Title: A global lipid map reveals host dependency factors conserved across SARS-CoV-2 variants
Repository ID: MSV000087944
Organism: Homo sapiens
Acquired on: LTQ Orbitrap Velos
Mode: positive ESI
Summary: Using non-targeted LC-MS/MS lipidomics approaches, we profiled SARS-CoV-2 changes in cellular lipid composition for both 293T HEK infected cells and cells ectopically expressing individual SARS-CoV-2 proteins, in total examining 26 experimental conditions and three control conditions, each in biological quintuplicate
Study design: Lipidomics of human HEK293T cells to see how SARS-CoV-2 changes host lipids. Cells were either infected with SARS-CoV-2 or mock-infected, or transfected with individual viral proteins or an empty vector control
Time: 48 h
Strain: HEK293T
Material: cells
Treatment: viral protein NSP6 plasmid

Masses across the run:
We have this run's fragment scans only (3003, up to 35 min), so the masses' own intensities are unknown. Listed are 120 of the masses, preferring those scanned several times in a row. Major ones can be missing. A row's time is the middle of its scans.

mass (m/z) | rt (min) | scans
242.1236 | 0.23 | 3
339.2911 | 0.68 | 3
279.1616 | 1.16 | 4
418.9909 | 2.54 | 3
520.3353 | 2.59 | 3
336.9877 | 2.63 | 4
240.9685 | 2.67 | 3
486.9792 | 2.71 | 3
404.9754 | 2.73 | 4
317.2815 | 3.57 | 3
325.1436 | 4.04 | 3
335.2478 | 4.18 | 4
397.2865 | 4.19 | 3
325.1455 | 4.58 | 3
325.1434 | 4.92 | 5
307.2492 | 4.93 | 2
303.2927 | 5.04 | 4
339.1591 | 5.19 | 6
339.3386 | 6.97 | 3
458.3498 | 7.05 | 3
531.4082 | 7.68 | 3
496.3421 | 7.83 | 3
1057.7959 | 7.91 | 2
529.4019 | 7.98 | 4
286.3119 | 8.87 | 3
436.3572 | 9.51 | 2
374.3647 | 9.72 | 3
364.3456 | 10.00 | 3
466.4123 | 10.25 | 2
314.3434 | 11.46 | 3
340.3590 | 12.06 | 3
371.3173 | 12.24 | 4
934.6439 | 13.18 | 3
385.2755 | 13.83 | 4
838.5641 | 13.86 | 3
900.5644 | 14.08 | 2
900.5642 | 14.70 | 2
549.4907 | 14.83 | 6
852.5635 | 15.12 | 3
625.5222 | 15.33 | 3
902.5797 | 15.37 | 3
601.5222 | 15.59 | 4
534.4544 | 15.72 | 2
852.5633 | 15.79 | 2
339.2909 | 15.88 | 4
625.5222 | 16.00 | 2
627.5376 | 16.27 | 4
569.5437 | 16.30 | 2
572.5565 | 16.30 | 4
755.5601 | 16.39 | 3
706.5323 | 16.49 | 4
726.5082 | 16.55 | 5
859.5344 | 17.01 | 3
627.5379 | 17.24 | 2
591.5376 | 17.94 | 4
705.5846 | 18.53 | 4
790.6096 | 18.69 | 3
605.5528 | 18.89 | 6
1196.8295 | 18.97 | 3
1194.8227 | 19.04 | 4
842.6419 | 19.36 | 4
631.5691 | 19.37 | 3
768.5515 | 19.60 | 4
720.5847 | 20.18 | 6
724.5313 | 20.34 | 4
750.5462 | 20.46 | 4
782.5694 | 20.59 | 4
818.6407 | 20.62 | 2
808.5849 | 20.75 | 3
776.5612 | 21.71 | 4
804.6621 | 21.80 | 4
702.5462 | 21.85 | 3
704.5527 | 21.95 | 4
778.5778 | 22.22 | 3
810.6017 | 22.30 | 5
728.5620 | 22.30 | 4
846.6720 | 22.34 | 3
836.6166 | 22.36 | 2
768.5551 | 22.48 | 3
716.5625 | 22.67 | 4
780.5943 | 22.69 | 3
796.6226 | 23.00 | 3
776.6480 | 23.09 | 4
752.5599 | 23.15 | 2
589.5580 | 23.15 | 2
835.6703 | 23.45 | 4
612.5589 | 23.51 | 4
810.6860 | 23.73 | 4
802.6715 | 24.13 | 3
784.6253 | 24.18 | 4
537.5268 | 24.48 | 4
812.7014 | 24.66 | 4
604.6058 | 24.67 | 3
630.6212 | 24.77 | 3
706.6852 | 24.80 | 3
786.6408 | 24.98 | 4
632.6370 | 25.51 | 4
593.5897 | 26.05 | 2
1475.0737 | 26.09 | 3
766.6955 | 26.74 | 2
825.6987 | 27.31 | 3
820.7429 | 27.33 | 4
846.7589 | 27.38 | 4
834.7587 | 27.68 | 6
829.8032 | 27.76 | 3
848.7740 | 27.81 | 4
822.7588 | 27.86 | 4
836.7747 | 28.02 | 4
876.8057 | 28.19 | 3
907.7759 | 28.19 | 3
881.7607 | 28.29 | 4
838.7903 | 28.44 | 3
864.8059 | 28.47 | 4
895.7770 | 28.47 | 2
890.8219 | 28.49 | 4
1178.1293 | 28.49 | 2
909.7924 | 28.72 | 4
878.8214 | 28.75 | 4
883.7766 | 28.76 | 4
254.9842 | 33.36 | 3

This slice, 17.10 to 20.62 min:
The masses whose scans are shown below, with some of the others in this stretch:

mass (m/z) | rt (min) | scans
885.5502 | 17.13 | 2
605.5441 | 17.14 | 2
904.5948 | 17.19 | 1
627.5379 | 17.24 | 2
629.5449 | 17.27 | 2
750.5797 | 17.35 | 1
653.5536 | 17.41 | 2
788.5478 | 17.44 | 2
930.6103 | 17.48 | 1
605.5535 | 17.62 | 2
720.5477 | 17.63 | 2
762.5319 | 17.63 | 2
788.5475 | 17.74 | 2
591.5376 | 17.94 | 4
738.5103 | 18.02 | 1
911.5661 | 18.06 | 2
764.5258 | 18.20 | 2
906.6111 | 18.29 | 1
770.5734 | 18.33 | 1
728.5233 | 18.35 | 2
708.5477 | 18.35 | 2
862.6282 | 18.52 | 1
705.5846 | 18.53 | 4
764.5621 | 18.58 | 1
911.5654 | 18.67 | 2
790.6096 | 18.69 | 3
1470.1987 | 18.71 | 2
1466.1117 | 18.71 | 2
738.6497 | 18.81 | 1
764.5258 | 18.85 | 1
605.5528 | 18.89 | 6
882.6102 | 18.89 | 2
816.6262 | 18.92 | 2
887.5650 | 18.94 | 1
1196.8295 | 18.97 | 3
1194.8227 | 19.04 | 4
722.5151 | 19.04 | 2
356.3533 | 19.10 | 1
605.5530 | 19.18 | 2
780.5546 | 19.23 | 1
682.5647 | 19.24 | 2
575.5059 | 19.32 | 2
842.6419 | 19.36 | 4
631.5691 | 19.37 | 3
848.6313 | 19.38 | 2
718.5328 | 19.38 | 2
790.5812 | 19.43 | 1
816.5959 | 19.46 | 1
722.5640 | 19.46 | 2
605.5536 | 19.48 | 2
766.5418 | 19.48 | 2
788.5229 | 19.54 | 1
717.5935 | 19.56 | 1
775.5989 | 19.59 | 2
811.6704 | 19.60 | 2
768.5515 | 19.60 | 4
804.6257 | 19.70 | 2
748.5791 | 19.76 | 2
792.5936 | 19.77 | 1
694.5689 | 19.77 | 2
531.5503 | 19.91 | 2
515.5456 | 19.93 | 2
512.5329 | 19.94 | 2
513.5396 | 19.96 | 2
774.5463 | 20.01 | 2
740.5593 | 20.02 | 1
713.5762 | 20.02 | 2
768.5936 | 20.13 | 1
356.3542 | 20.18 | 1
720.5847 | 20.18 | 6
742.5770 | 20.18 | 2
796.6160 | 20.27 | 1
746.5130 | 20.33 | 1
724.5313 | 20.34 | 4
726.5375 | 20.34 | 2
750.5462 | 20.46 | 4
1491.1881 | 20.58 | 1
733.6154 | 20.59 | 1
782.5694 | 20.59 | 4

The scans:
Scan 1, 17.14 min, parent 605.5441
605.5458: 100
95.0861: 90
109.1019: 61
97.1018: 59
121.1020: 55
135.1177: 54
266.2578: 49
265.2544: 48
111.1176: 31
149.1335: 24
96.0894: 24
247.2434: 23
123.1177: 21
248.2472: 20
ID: Fragments with one fitting formula: 135.1177 C10H15+, 121.1020 C9H13+, 109.1019 C8H13+, 97.1018 C7H13+, 95.0861 C7H11+. No confident formula. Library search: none.

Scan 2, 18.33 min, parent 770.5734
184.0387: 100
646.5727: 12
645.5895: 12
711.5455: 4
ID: Best ion formula, uncertain: C43H81NO8P+.

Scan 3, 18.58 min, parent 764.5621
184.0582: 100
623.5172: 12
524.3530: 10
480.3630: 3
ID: Best ion formula, uncertain: C44H79NO7P+. A better scan would help confirm this.

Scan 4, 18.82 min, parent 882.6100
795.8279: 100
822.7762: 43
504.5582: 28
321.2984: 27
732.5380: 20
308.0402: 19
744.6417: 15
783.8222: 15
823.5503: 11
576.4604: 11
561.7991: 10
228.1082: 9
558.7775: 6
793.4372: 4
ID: Best ion formula, uncertain: C45H89NO13P+. Another ion of the same compound would help confirm this. Much of the strong signal is not assigned to this ion.

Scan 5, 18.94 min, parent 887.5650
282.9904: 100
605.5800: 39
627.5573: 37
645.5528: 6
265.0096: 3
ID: Best ion formula, uncertain: C45H85NaO13P+. A better scan would help confirm this.

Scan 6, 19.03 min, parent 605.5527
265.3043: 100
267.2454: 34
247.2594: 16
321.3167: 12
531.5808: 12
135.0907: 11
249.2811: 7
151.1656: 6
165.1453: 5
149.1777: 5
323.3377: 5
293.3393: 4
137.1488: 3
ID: Ion formula C39H73O4+; adduct and structure open. A better scan would help confirm this. Much of the strong signal is not assigned to this ion.

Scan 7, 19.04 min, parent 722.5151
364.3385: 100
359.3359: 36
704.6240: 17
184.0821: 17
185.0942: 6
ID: Best ion formula, uncertain: C41H73NO7P+. A better scan would help confirm this. Much of the strong signal is not assigned to this ion.

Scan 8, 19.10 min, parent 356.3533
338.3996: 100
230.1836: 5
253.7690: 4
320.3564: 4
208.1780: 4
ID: Ion formula C22H46NO2+; adduct and structure open. A better scan would help confirm this. Much of the strong signal is not assigned to this ion.

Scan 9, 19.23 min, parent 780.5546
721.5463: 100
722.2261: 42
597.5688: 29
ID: A weak lead: PC 34:2, C42H80NO8P, [M+Na]+. A better scan would help confirm this. Estimated probability 0.57.

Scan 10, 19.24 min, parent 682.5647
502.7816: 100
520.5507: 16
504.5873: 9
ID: Likely inorganic or metal-containing ion. A better scan would help confirm this. Estimated probability 0.78.

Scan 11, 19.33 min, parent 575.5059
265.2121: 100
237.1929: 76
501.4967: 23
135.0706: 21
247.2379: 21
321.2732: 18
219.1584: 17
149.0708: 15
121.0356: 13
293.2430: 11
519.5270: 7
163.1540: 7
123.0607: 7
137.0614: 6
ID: Best ion formula, uncertain: C37H67O4+. A better scan would help confirm this. Much of the strong signal is not assigned to this ion.

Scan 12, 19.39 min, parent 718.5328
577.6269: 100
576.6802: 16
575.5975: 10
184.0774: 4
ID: Best ion formula, uncertain: C39H75NO8P+. What was isolated is the M+2 isotope of that ion.

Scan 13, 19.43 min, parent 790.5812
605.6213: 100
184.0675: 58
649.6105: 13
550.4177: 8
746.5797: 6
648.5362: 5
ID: Best ion formula, uncertain: C46H81NO7P+. A better scan would help confirm this.

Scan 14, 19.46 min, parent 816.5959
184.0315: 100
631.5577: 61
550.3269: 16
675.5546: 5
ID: Best ion formula, uncertain: C48H83NO7P+. A better scan would help confirm this. Estimated probability 0.67.

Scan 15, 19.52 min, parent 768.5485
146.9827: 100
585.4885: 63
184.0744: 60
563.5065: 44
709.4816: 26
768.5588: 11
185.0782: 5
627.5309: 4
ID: Ion formula C43H77NO8P+; adduct and structure open. What was isolated is the M+2 isotope of that ion.

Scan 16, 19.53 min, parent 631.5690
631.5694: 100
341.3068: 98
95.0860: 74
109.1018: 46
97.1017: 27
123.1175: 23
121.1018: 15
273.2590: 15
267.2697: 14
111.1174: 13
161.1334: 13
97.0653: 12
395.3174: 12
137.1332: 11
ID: Likely formula C41H76O5 ([M+H-H2O]+, ion C41H75O4+). Estimated probability 0.91.

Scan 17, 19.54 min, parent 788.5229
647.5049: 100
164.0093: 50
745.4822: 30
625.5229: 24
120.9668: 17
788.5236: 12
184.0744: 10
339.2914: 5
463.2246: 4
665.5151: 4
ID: Losses from the precursor: C2H8NO4P to 647.5049. Best ion formula, uncertain: C43H76NNaO8P+. Estimated probability 0.84. Likely class: Glycerophospholipids.

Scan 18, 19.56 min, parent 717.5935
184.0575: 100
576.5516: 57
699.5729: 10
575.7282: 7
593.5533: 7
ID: Best ion formula, uncertain: C40H82N2O6P+. A better scan would help confirm this. Much of the strong signal is not assigned to this ion.

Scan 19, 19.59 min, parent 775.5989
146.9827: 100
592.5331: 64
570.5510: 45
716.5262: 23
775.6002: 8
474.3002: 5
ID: Losses from the precursor: C3H9N to 716.5262. Ion formula C42H84N2O8P+; adduct and structure open. A better scan would help confirm this. Estimated probability 0.90.

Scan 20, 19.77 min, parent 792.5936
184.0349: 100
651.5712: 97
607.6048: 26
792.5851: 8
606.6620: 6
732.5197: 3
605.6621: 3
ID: Best ion formula, uncertain: C46H83NO7P+. A better scan would help confirm this.

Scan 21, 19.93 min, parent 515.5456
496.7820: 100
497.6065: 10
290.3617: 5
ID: Likely inorganic or metal-containing ion. A better scan would help confirm this. Estimated probability 0.78.

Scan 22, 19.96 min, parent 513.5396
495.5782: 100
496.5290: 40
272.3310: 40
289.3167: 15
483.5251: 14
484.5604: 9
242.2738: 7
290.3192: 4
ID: Likely inorganic or metal-containing ion. A better scan would help confirm this. Estimated probability 0.78.

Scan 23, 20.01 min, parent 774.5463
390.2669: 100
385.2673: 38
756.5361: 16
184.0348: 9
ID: Losses from the precursor: H2O to 756.5361. A weak lead: PE 40:6, C45H78NO8P, [M+H-H2O]+. Estimated probability 0.65.

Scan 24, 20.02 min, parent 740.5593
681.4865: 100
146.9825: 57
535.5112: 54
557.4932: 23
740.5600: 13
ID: Losses from the precursor: C3H9N to 681.4865. Fragments: 681.4865 C37H71NaO7P+, 557.4932 C35H66NaO3+, 535.5112 C35H67O3+, 146.9825 C2H5NaO4P+. A weak lead: PC O-32:1, C40H80NO7P, [M+Na]+. Estimated probability 0.55.

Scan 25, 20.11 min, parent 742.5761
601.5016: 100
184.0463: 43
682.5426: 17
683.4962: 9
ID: Best ion formula, uncertain: C42H81NO7P+. A better scan would help confirm this.

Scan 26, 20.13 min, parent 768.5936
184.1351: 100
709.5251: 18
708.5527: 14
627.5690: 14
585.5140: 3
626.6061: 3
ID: Best ion formula, uncertain: C44H83NO7P+.

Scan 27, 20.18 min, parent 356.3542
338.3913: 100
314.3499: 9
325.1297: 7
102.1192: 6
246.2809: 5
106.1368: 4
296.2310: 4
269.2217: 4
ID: Best ion formula, uncertain: C22H46NO2+. Much of the strong signal is not assigned to this ion.

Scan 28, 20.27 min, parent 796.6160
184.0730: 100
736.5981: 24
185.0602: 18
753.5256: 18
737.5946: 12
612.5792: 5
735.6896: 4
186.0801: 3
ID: Best ion formula, uncertain: C46H85NO7P+. What was isolated is the M+2 isotope of that ion.

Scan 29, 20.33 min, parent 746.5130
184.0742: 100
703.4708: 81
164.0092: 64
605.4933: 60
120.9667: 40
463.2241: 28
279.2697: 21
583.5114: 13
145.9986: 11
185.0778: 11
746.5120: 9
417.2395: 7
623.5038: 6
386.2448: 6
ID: Losses from the precursor: C2H8NO4P to 605.4933. Best ion formula, uncertain: C41H74NNaO7P+. A better scan would help confirm this. Estimated probability 0.71.

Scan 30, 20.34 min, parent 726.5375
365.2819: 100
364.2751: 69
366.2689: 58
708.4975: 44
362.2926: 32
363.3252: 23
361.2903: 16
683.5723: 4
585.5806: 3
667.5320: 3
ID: Best ion formula, uncertain: C41H75NO7P+. What was isolated is the M+2 isotope of that ion.

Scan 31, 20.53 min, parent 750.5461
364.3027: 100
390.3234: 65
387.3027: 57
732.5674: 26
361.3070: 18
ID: Best ion formula, uncertain: C43H77NO7P+.

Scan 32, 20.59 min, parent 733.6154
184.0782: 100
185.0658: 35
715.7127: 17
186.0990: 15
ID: Best ion formula, uncertain: C41H84N2O6P+. What was isolated is the M+2 isotope of that ion.

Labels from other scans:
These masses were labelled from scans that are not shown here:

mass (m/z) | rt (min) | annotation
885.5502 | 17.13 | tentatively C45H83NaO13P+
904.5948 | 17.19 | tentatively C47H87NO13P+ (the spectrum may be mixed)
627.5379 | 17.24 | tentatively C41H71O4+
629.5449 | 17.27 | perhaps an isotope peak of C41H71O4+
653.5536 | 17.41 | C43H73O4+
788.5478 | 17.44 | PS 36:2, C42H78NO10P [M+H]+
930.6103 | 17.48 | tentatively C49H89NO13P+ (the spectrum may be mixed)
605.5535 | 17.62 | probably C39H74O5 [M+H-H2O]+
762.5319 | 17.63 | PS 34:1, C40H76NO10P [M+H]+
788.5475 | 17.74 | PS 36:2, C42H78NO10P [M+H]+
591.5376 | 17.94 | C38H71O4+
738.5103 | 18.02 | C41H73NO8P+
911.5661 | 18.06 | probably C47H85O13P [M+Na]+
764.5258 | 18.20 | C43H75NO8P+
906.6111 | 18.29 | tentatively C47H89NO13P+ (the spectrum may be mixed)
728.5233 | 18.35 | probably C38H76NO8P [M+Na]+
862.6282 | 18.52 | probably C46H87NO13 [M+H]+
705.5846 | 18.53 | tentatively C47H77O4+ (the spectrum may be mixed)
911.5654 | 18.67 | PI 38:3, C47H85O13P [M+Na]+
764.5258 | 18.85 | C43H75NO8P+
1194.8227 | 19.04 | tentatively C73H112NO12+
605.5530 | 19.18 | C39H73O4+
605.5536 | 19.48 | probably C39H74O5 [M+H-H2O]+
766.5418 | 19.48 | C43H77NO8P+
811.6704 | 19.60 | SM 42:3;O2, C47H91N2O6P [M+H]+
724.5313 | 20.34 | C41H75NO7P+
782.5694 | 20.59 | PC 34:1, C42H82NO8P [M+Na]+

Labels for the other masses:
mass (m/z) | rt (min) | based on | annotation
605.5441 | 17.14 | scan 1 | unknown
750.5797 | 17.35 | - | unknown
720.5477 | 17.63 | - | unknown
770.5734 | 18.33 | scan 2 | tentatively C43H81NO8P+
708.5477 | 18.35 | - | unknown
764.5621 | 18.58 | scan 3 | tentatively C44H79NO7P+
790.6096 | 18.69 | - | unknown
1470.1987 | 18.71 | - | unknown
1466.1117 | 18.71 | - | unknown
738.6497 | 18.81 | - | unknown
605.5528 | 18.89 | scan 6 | probably C39H73O4+ (the spectrum may be mixed)
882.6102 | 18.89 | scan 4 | tentatively C45H89NO13P+ (the spectrum may be mixed)
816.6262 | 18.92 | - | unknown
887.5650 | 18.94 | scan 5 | tentatively C45H85NaO13P+
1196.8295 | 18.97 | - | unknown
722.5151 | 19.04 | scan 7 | tentatively C41H73NO7P+ (the spectrum may be mixed)
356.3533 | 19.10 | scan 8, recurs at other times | probably C22H46NO2+ (the spectrum may be mixed) (perhaps background, or a peak's tail)
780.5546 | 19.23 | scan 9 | tentatively PC 34:2, C42H80NO8P [M+Na]+
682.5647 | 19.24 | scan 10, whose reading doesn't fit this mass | unknown
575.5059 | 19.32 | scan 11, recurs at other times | tentatively C37H67O4+ (the spectrum may be mixed) (perhaps background, or a peak's tail)
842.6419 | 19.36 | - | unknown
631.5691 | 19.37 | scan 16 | probably C41H76O5 [M+H-H2O]+
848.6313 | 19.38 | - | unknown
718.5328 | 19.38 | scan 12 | perhaps an isotope peak of C39H75NO8P+
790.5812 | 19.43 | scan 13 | tentatively C46H81NO7P+
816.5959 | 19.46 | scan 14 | tentatively C48H83NO7P+
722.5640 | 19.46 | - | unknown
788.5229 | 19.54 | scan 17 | tentatively C43H76NNaO8P+
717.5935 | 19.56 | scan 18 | tentatively C40H82N2O6P+ (the spectrum may be mixed)
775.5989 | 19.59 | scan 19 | probably C42H84N2O8P+
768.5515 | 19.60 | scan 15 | perhaps an isotope peak of C43H77NO8P+
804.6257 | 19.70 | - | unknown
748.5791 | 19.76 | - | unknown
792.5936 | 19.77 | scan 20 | tentatively C46H83NO7P+
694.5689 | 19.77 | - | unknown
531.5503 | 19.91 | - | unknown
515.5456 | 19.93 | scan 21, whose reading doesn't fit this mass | unknown
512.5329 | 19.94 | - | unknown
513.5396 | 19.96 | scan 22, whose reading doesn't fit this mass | unknown
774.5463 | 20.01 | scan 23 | tentatively PE 40:6, C45H78NO8P [M+H-H2O]+
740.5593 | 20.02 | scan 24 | tentatively PC O-32:1, C40H80NO7P [M+Na]+
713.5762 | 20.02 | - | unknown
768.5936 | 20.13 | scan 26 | tentatively C44H83NO7P+
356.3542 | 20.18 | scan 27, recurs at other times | tentatively C22H46NO2+ (the spectrum may be mixed) (perhaps background, or a peak's tail)
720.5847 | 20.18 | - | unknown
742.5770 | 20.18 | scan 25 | tentatively C42H81NO7P+
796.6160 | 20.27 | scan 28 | perhaps an isotope peak of C46H85NO7P+
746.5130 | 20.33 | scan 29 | tentatively C41H74NNaO7P+
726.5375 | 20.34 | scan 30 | perhaps an isotope peak of C41H75NO7P+
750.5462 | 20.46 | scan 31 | tentatively C43H77NO7P+
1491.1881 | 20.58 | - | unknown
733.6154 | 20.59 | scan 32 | perhaps an isotope peak of C41H84N2O6P+